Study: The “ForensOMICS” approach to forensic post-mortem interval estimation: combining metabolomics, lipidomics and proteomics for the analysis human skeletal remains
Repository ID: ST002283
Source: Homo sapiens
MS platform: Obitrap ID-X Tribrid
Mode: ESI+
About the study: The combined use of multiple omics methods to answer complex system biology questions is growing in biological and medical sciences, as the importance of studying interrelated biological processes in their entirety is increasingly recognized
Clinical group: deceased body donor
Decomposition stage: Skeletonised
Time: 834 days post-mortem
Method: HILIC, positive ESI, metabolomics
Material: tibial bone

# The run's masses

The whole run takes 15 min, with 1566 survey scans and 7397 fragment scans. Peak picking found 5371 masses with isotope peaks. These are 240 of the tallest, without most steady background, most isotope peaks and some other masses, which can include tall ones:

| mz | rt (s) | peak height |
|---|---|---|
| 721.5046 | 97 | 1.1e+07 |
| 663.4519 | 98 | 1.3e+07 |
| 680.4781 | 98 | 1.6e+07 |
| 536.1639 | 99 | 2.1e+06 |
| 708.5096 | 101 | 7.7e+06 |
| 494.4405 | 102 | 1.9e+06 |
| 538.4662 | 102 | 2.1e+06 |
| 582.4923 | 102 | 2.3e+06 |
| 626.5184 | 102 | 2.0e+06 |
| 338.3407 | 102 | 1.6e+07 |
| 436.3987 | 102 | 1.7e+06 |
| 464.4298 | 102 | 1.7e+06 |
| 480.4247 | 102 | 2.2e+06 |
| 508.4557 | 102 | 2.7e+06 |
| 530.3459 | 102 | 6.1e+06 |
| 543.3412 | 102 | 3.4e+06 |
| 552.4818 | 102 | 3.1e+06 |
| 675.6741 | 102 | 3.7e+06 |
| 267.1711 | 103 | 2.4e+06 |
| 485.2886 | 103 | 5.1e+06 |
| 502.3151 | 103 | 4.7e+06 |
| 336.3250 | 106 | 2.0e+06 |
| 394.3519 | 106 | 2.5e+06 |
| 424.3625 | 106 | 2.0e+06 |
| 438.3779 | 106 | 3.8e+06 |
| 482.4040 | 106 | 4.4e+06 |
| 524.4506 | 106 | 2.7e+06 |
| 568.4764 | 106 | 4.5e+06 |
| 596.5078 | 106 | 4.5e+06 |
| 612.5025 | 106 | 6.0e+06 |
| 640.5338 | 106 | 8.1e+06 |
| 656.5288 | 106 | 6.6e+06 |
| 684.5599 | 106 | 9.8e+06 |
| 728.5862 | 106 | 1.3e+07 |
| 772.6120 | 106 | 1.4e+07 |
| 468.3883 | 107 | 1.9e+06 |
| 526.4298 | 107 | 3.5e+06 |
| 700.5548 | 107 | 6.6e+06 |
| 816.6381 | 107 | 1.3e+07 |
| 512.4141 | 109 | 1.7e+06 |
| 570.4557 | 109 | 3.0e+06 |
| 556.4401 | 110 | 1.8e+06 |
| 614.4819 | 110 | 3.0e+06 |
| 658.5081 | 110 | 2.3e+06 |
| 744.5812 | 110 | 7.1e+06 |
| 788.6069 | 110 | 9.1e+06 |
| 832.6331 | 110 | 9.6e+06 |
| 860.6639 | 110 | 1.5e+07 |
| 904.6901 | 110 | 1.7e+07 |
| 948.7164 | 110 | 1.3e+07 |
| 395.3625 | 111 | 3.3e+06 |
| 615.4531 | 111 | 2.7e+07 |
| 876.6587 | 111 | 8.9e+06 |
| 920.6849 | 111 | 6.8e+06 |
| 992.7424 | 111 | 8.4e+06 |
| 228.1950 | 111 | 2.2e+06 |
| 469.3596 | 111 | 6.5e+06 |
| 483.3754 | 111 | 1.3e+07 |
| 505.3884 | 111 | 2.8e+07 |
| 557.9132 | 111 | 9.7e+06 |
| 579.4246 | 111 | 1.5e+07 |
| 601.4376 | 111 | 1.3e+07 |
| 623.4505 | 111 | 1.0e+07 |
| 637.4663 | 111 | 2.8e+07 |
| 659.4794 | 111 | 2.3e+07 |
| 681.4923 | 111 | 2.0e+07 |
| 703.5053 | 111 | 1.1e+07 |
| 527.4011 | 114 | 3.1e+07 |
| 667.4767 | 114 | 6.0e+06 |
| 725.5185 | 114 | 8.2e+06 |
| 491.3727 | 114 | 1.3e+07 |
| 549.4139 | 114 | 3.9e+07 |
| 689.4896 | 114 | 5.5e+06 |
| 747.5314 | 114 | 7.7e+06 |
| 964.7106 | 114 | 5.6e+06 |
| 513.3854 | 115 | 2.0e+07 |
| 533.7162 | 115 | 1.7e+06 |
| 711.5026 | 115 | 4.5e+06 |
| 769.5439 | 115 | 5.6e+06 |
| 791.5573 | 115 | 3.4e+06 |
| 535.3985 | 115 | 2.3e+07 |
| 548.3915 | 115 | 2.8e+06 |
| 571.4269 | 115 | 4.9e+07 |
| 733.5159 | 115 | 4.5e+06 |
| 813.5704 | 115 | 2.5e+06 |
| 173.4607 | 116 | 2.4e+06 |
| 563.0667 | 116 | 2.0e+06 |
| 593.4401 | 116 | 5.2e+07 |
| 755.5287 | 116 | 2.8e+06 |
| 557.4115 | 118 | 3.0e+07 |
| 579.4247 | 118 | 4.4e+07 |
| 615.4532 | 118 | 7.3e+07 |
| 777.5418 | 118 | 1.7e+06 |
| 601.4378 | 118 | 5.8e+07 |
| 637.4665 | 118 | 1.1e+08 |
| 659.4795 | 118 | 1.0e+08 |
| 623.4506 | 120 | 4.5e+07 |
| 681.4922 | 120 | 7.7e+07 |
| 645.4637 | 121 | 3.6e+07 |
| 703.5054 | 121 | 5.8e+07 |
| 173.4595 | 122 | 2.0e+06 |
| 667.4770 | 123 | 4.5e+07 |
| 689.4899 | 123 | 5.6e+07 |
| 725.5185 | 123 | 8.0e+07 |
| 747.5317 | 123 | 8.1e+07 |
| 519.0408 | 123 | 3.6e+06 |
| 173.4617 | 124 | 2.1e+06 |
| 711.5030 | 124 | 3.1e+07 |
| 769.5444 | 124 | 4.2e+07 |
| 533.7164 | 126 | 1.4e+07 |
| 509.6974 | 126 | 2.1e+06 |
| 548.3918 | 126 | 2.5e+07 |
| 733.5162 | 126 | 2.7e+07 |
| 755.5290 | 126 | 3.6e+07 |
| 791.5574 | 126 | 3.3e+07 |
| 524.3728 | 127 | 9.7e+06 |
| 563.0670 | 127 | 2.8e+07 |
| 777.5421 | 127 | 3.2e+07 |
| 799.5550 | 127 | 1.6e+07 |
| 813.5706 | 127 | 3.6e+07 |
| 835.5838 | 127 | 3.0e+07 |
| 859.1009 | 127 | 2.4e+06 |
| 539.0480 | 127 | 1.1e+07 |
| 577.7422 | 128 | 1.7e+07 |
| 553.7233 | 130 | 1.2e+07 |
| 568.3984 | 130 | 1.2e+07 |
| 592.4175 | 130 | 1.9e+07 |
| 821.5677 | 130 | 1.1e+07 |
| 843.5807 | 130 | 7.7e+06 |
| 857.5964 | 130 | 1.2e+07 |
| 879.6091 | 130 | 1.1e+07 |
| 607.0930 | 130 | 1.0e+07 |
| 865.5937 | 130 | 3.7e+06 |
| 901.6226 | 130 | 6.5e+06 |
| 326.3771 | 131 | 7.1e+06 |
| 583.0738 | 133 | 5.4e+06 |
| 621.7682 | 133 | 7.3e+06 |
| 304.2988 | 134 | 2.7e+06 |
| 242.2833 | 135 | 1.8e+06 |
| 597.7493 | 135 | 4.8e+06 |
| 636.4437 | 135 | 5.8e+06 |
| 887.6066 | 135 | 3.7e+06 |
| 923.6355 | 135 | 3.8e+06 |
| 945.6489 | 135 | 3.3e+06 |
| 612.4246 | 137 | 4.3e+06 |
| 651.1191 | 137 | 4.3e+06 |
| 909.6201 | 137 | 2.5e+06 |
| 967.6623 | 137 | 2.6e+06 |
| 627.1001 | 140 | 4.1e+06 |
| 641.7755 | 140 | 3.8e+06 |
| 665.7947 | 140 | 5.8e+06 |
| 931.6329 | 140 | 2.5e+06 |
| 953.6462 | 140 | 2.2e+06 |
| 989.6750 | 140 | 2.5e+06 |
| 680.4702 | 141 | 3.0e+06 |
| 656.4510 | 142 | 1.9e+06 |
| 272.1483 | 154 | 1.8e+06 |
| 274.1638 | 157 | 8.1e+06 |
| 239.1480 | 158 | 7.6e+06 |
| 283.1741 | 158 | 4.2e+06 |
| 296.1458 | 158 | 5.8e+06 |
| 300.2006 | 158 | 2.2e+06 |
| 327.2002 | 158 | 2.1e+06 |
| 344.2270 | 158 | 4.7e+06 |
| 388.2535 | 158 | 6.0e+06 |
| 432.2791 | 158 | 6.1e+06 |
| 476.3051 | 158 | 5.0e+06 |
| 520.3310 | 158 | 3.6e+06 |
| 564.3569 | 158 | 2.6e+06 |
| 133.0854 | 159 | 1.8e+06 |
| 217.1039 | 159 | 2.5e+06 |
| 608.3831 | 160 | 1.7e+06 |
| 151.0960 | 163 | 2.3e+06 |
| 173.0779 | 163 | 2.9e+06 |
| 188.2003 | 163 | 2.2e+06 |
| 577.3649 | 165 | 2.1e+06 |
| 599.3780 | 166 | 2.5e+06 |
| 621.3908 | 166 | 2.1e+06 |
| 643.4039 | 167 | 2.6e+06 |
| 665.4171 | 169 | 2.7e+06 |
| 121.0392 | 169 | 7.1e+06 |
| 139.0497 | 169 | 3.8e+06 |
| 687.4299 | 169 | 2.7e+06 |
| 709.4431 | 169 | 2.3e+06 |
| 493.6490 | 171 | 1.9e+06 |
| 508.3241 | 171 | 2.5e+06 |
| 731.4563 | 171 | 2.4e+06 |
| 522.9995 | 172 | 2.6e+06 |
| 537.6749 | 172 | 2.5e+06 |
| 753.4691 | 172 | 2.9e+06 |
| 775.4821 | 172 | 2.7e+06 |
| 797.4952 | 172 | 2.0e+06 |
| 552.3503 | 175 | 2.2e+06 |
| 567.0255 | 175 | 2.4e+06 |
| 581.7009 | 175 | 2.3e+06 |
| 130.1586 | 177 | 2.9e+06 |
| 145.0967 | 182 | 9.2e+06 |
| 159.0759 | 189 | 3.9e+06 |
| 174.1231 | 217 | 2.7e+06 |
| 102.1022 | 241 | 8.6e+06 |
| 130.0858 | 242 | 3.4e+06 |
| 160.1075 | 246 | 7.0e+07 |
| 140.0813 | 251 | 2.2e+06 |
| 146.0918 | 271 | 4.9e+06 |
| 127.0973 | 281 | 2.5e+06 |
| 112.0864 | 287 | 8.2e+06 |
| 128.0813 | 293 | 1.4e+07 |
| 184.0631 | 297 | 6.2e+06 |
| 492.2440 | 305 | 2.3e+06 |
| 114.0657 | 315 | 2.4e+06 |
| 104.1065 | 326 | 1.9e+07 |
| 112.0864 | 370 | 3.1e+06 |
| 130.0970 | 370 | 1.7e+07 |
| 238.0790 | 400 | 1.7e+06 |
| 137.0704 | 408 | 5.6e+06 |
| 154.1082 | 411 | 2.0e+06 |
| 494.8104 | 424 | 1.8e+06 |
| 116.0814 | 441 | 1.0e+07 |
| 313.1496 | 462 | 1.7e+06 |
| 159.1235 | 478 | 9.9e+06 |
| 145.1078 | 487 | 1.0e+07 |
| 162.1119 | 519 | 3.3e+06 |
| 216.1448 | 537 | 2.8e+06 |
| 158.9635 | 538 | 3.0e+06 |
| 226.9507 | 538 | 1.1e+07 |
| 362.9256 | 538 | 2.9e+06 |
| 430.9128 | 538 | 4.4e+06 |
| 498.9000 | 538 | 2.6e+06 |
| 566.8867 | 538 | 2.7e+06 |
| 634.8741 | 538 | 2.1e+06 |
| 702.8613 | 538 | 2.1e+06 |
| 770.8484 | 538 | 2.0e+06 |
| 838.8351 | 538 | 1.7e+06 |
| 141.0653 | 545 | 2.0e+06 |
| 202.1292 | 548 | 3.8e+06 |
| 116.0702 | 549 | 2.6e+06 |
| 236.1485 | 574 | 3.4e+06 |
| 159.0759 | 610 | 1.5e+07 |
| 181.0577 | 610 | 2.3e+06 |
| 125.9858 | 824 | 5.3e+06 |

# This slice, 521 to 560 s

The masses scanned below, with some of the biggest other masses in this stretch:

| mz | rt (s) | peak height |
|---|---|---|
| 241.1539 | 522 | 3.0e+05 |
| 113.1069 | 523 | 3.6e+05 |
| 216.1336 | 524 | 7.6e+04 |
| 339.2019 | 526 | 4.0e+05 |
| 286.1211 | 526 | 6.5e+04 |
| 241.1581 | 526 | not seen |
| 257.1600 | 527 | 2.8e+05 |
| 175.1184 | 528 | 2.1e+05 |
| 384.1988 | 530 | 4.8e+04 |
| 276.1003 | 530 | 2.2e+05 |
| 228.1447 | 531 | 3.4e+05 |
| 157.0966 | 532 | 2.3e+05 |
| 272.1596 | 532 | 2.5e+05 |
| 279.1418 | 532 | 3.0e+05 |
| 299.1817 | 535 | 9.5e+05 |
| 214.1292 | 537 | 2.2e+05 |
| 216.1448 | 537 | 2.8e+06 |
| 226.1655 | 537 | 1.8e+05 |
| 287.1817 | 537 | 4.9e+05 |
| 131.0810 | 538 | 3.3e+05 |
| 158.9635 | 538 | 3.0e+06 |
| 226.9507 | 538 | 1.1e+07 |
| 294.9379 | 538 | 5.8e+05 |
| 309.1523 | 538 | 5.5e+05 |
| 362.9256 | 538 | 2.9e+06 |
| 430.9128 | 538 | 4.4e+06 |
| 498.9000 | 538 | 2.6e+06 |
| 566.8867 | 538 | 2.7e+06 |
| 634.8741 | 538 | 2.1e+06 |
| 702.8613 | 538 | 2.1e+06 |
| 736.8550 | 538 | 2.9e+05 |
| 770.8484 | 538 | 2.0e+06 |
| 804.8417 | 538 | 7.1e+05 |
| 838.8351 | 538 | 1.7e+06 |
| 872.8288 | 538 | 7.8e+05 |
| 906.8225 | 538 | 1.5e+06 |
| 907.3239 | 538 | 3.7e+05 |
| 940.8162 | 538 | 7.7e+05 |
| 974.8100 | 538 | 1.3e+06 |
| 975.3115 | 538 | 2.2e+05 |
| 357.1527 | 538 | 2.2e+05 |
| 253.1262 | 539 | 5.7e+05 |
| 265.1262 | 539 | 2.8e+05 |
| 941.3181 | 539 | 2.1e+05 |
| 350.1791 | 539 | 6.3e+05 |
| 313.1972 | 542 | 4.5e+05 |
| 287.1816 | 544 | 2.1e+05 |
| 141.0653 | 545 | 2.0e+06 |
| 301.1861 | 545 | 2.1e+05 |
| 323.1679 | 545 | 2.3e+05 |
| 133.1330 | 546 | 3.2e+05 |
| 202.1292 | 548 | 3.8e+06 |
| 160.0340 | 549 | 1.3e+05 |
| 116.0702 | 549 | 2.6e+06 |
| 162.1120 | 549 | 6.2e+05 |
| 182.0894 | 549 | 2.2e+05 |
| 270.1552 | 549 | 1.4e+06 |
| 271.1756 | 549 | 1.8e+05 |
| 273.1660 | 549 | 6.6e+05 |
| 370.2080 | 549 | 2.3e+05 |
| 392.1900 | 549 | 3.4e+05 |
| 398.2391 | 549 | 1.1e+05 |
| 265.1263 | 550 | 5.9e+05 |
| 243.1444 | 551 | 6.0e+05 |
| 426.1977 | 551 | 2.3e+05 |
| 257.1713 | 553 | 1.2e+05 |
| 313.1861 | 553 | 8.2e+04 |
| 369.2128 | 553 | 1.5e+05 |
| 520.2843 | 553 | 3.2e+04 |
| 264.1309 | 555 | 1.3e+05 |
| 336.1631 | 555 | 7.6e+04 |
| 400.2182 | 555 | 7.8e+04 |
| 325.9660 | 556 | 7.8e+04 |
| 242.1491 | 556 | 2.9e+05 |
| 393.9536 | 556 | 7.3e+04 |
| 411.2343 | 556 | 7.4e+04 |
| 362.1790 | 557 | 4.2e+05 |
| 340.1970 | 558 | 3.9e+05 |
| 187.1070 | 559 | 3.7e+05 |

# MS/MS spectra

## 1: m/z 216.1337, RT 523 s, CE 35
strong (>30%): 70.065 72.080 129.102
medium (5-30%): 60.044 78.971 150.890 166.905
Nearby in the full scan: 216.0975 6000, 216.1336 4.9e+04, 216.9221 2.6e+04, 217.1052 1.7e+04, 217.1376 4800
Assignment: C9H18N3O3+; most likely C9H17N3O3 as [M+H]+. No structure assigned. Estimated probability 0.89. Class: Carboxylic acids and derivatives.
Fragment ions: 60.044 C2H6NO+; 70.065 C4H8N+; 72.080 C4H10N+; 129.102 C6H13N2O+ (C3H5NO2 lost)

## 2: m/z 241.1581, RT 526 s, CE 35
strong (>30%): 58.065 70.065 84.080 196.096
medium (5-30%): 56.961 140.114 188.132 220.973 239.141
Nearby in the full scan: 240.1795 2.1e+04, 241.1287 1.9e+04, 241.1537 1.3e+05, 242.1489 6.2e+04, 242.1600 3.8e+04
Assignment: No formula scored well. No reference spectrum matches.

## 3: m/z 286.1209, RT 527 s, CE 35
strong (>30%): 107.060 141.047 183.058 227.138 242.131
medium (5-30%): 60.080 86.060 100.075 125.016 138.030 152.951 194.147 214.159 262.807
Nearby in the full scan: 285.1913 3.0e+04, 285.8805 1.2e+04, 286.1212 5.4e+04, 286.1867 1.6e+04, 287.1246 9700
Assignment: Best ion formula, uncertain: C12H20N3O3S+. Estimated probability 0.86.
Fragment ions: 60.080 C3H10N+; 86.060 C4H8NO+; 100.075 C5H10NO+; 107.060 C6H7N2+; 125.016 C5H5N2S+; 141.047 C6H9N2S+; 183.058 C8H11N2OS+; 227.138 C11H19N2O3+ (CHNS lost); 242.131 C11H20N3OS+ (CO2 lost)

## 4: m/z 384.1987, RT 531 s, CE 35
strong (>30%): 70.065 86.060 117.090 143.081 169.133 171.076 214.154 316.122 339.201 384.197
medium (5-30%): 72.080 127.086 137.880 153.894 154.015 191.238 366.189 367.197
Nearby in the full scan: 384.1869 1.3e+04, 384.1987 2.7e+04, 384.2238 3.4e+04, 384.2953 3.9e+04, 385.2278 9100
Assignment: No formula scored well. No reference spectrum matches. The spectrum may be mixed.

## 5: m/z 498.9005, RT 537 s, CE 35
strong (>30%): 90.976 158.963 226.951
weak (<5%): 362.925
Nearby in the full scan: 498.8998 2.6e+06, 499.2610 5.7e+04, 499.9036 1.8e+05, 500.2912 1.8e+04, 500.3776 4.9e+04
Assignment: Likely salt cluster ion. Estimated probability 0.96.

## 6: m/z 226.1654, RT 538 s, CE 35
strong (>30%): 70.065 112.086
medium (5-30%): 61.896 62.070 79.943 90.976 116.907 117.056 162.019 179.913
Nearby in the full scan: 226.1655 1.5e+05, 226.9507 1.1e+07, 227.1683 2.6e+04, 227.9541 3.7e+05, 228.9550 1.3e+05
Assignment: No formula scored well. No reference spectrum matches.

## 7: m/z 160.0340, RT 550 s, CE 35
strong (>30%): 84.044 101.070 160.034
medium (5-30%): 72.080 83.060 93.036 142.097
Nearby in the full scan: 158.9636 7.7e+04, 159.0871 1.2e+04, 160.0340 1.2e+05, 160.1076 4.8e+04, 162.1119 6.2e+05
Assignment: No formula scored well. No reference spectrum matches.

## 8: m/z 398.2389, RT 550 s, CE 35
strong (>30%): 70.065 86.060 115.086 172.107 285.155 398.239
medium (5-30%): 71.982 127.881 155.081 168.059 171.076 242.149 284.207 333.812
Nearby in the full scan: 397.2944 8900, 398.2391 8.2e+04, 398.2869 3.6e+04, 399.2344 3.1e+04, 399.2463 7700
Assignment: C18H32N5O5+; most likely C18H31N5O5 as [M+H]+. No structure assigned. Estimated probability 0.89.
Fragment ions: 70.065 C4H8N+; 86.060 C4H8NO+; 115.086 C5H11N2O+; 155.081 C7H11N2O2+; 171.076 C7H11N2O3+; 172.107 C7H14N3O2+; 242.149 C11H20N3O3+; 284.207 C13H26N5O2+; 285.155 C12H21N4O4+; 398.239 precursor

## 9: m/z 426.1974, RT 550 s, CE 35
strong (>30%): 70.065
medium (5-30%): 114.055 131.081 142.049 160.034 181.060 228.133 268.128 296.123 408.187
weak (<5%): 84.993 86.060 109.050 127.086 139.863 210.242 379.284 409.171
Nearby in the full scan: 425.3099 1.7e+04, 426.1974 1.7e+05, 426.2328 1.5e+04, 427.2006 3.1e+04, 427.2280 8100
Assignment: No formula scored well. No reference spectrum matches.

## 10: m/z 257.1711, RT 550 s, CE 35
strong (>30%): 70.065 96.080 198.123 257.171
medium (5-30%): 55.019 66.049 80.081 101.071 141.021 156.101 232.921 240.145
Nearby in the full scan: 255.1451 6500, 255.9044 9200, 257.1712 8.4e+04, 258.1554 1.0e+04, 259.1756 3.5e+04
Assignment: Best ion formula, uncertain: C10H21N6O2+. This ion alone may not settle the call. Estimated probability 0.79.
Fragment ions: 70.065 C4H8N+; 96.080 C6H10N+; 101.071 C4H9N2O+; 198.123 C9H16N3O2+ (CH5N3 lost); 240.145 C10H18N5O2+ (NH3 lost); 257.171 precursor

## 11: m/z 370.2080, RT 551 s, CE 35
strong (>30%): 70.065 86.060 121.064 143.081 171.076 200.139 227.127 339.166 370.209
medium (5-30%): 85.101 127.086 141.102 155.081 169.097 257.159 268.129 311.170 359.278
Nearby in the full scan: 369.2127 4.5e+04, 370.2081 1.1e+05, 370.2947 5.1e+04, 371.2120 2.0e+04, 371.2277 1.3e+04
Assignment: Neutral losses: CH5N to 339.166. No formula scored well. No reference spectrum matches.

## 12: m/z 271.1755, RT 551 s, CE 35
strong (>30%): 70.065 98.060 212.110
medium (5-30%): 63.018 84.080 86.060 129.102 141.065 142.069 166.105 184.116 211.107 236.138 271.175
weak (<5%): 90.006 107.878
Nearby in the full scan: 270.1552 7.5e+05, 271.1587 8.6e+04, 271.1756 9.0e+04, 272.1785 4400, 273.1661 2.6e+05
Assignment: C12H23N4O3+; most likely C12H22N4O3 as [M+H]+. No structure assigned. Estimated probability 0.78. The spectrum may be mixed.
Fragment ions: 70.065 C4H8N+; 84.080 C5H10N+; 86.060 C4H8NO+; 98.060 C5H8NO+; 129.102 C6H13N2O+; 141.065 C6H9N2O2+; 211.107 C10H15N2O3+ (C2H8N2 lost); 236.138 C12H18N3O2+ (H2O + NH3 lost); 271.175 precursor
Ranked candidates for C12H22N4O3 [M+H]+: NCCCCC(NC(=O)C1CCCN1C=O)C(N)=O (in silico) 0.20; something else 0.80

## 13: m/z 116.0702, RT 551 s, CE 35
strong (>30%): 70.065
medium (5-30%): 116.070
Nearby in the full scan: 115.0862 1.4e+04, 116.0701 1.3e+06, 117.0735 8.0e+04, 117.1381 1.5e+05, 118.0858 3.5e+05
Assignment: Ion formula C5H10NO2+; adduct and structure open. Possibly formed in the source. Estimated probability 0.97.
Fragment ions: 70.065 C4H8N+ (CH2O2 lost); 116.070 precursor

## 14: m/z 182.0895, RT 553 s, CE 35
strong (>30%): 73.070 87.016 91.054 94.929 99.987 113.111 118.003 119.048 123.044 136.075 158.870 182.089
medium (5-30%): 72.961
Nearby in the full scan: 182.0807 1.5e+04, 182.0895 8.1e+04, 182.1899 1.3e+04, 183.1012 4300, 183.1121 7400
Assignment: Ion formula C6H13N3NaO2+; adduct and structure open. This ion alone may not settle the call. Some main peaks are unassigned, so the spectrum may be mixed.

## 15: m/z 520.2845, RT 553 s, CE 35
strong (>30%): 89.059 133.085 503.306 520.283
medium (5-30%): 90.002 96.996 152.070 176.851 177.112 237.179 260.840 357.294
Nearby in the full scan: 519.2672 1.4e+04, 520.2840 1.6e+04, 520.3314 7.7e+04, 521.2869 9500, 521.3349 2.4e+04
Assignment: No formula scored well. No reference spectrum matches. The spectrum may be mixed.

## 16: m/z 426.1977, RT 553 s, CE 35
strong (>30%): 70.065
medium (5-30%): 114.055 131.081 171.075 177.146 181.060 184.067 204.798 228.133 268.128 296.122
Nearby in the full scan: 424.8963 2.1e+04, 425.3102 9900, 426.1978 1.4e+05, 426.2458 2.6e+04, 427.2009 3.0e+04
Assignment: No formula scored well. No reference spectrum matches.

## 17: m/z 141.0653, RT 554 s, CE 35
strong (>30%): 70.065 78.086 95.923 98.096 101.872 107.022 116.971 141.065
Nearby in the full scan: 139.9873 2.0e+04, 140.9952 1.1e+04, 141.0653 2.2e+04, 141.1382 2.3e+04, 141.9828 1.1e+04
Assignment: Best ion formula, uncertain: C6H9N2O2+. Some main peaks are unassigned, so the spectrum may be mixed. The spectrum may be mixed.

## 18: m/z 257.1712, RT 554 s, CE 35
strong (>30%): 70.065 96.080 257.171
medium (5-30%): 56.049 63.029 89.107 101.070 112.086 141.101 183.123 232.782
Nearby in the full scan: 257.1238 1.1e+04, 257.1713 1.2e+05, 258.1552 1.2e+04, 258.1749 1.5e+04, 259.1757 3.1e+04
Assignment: No formula scored well. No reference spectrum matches.

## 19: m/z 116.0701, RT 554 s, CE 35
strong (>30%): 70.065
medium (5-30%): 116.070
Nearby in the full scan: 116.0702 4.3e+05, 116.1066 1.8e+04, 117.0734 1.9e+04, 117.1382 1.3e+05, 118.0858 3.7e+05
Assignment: [M+H]+ of C5H9NO2, probably Proline, O=C(O)C1CCCN1. This scan alone may not settle the call. Estimated probability 0.76.
Fragment ions: 70.065 C4H8N+ pyrrolinium (proline/pyrrolidine immonium); 116.070 precursor
Ranked candidates for C5H9NO2 [M+H]+: Proline, O=C(O)C1CCCN1 0.76; something else 0.24

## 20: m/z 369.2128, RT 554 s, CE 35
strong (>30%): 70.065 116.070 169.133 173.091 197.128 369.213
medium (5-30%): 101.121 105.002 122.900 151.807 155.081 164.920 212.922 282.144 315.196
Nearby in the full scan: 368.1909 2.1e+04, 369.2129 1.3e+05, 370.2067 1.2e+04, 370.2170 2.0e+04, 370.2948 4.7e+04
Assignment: Likely Pro-Val-Gly-Pro, CC(C)C(NC(=O)C1CCCN1)C(=O)NCC(=O)N1CCCC1C(=O)O or a close isomer (C17H28N4O5, [M+H]+). Estimated probability 0.71. Class: Polypeptides.
Fragment ions: 70.065 C4H8N+; 116.070 C5H10NO2+; 155.081 C7H11N2O2+; 169.133 C9H17N2O+; 173.091 C7H13N2O3+; 197.128 C10H17N2O2+; 282.144 C13H20N3O4+ (C4H9NO lost); 369.213 precursor

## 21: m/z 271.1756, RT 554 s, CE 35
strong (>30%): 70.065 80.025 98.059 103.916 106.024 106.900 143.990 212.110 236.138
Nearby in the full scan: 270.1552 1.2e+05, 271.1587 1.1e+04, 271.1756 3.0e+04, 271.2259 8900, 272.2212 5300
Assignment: C12H23N4O3+; most likely C12H22N4O3 as [M+H]+. No structure assigned. This scan alone may not settle the call. Estimated probability 0.75.
Fragment ions: 70.065 C4H8N+; 80.025 C5H4O+•; 98.059 C5H8NO+; 236.138 C12H18N3O2+ (H2O + NH3 lost)
Ranked candidates for C12H22N4O3 [M+H]+: NCCCCC(NC(=O)C1CCCN1C=O)C(N)=O (in silico) 0.14; something else 0.86

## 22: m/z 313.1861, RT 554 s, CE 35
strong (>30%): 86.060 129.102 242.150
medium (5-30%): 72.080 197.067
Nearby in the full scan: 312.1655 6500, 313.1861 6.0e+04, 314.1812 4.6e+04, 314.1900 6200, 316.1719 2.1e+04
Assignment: Best ion formula, uncertain: C14H25N4O4+. Estimated probability 0.51.
Fragment ions: 72.080 C4H10N+; 86.060 C4H8NO+; 129.102 C6H13N2O+; 197.067 C9H11NO4+•
Ranked candidates for C14H24N4O4 [M+H]+: CCC1NC(=O)CNC(=O)C(C(C)C)NC(=O)C(C)NC1=O (in silico) 0.10; something else 0.90

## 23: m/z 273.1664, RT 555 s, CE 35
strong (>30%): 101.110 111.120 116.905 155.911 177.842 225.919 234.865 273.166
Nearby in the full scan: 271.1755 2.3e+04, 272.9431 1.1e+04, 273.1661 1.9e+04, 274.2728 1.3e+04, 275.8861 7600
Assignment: Ion formula C10H21N6O3+; adduct and structure open. This scan alone may not settle the call. Some main peaks are unassigned, so the spectrum may be mixed.

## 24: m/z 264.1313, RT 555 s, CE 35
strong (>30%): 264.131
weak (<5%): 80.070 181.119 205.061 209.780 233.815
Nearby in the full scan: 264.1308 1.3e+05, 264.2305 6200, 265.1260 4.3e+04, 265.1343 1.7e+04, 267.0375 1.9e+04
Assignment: Ion formula C11H19N3NaO3+; adduct and structure open. This ion alone may not settle the call.

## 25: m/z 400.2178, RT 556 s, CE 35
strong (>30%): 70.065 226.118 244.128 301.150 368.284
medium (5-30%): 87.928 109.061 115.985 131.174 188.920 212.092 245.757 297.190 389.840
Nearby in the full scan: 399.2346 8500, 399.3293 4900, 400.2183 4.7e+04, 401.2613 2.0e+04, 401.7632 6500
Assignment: C17H30N5O6+; most likely C17H29N5O6 as [M+H]+. No structure assigned. Estimated probability 0.93. Class: Polypeptides. This scan alone may not settle the call.
Fragment ions: 70.065 C4H8N+; 109.061 C2H9N2O3+; 115.985 C2N2O4+•; 212.092 C11H10N5+; 226.118 C10H16N3O3+; 244.128 C10H18N3O4+; 297.190 C14H25N4O3+; 301.150 C14H23NO6+•
Ranked candidates for C17H29N5O6 [M+H]+: CC(NC(=O)C1CCCN1C(=O)CNC(=O)C(N)C(C)C)C(=O)NCC(=O)O (in silico) 0.18; something else 0.82

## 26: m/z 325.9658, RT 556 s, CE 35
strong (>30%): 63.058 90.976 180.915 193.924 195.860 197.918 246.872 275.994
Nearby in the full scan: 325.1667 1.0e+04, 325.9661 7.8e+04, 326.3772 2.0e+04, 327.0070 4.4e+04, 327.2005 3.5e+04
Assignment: Likely inorganic or metal-containing ion. Estimated probability 0.65.

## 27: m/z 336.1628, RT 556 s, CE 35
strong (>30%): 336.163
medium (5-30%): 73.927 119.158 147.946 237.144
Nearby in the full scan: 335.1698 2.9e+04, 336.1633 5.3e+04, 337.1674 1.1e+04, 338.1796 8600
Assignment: Ion formula C13H23N5NaO4+; adduct and structure open. This ion alone may not settle the call.

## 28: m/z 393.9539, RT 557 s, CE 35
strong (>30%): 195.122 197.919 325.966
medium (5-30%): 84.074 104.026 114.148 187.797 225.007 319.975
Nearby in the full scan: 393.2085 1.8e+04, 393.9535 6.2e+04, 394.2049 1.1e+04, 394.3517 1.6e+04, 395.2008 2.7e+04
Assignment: Best ion formula, uncertain: C8H11ClKNNaO11+. This ion alone may not settle the call. Estimated probability 0.63.
Fragment ions: 104.026 C4H7ClN+; 197.919 CH2ClKNO6+; 325.966 C7H10ClKNO9+ (CHNaO2 lost)

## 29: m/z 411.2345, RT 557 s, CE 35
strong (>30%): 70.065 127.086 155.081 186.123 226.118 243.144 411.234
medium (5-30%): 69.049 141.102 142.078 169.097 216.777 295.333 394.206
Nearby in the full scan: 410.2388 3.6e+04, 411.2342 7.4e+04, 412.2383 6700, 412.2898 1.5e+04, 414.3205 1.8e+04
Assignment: Neutral losses: NH3 to 394.206. No formula scored well. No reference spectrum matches.

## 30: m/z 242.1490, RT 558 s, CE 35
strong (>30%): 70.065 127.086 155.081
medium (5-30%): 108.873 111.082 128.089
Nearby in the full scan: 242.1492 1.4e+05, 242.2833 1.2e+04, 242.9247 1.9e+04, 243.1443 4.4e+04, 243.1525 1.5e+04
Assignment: [M+H]+ of C11H19N3O3; a weak lead is NCC(=O)N1CCCC1C(=O)N1CCOCC1 or something close to it. Estimated probability 0.52. Class: Carboxylic acids and derivatives.
Fragment ions: 70.065 C4H8N+; 127.086 C6H11N2O+; 155.081 C7H11N2O2+ (C4H9NO lost)

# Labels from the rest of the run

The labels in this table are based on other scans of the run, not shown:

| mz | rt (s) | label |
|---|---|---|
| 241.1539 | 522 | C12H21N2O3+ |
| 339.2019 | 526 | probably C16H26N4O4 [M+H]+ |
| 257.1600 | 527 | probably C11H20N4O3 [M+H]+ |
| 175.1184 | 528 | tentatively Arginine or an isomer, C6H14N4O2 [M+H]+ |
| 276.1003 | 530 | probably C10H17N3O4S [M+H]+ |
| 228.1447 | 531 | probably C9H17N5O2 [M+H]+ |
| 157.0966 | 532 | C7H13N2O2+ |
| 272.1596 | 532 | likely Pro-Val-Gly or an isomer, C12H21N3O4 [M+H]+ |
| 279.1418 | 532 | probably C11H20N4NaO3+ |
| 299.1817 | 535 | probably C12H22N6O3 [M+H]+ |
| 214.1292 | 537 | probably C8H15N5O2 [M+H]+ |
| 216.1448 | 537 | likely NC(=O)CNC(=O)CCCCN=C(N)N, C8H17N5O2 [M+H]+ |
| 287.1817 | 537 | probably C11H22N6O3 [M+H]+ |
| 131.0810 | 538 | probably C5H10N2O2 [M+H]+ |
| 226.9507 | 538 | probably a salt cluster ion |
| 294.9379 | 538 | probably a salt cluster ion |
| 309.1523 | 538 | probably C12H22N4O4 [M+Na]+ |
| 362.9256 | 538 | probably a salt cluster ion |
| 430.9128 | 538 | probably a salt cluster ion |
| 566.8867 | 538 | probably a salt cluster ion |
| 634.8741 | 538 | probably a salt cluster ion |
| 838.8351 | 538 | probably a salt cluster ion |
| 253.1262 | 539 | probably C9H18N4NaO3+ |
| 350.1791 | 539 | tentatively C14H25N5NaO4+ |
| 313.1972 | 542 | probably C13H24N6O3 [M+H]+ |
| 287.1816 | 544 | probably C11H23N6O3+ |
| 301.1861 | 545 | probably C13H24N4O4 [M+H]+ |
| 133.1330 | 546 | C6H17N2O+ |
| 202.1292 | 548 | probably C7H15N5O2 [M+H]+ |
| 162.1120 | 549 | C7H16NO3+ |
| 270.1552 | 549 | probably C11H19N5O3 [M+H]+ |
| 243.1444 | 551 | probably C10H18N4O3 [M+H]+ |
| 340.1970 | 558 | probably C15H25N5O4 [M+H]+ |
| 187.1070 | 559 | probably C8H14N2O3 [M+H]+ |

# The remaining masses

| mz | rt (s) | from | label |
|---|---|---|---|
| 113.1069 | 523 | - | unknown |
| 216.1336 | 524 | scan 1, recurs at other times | probably C9H17N3O3 [M+H]+ (perhaps background, or a peak's tail) |
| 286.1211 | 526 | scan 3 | tentatively C12H20N3O3S+ |
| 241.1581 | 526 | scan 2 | unknown |
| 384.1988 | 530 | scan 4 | unknown |
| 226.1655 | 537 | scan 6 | unknown |
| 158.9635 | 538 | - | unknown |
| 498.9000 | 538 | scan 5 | probably a salt cluster ion |
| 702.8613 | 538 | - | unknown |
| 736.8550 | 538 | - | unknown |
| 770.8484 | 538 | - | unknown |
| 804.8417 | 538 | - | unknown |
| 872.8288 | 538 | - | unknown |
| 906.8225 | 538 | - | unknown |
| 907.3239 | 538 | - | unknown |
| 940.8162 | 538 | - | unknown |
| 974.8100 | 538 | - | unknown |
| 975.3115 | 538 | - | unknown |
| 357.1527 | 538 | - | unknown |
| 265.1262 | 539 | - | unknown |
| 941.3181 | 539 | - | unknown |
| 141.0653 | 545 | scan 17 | tentatively C6H9N2O2+ (the spectrum may be mixed) |
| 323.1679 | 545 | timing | probably [M+Na]+ of the molecule that gives 301.1861 (C13H24N4O4) |
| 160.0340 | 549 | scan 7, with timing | probably [M+2Na-H]+ of the molecule that gives 116.0702 (likely Proline) |
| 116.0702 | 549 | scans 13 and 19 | likely Proline, C5H9NO2 [M+H]+ |
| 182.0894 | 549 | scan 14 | probably C6H13N3NaO2+ (the spectrum may be mixed) |
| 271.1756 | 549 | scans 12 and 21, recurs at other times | probably C12H22N4O3 [M+H]+ (the spectrum may be mixed) (perhaps background, or a peak's tail) |
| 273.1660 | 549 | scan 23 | probably C10H21N6O3+ (the spectrum may be mixed) |
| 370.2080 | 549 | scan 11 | unknown |
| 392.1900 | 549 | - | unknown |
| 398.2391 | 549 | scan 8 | probably C18H31N5O5 [M+H]+ |
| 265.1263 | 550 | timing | probably [M+Na]+ of the molecule that gives 243.1444 (C10H18N4O3) |
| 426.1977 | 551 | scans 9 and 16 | unknown |
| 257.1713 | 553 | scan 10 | tentatively C10H21N6O2+ |
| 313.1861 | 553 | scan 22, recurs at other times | tentatively C14H25N4O4+ (perhaps background, or a peak's tail) |
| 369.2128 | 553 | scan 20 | likely Pro-Val-Gly-Pro or an isomer, C17H28N4O5 [M+H]+ |
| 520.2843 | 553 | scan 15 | unknown |
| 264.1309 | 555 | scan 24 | probably C11H19N3NaO3+ |
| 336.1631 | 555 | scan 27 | probably C13H23N5NaO4+ |
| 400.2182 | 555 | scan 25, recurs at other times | probably C17H29N5O6 [M+H]+ (perhaps background, or a peak's tail) |
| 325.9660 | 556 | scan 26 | probably an inorganic or metal-containing ion |
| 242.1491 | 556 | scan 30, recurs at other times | tentatively NCC(=O)N1CCCC1C(=O)N1CCOCC1 or an isomer, C11H19N3O3 [M+H]+ (perhaps background, or a peak's tail) |
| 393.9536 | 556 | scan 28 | tentatively C8H11ClKNNaO11+ |
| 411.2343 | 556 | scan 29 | unknown |
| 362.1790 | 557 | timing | probably [M+Na]+ of the molecule that gives 340.1970 (C15H25N5O4) |

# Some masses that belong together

- At 545 s, 2 masses probably come from one molecule, C13H24N4O4: 301.1861 [M+H]+ and 323.1679 [M+Na]+.
- At 549 s, 2 masses probably come from one molecule, likely Proline (C5H9NO2): 116.0702 [M+H]+ and 160.0340 [M+2Na-H]+.
- At 551 s, 2 masses probably come from one molecule, C10H18N4O3: 243.1444 [M+H]+ and 265.1263 [M+Na]+.
- At 558 s, 2 masses probably come from one molecule, C15H25N5O4: 340.1970 [M+H]+ and 362.1790 [M+Na]+.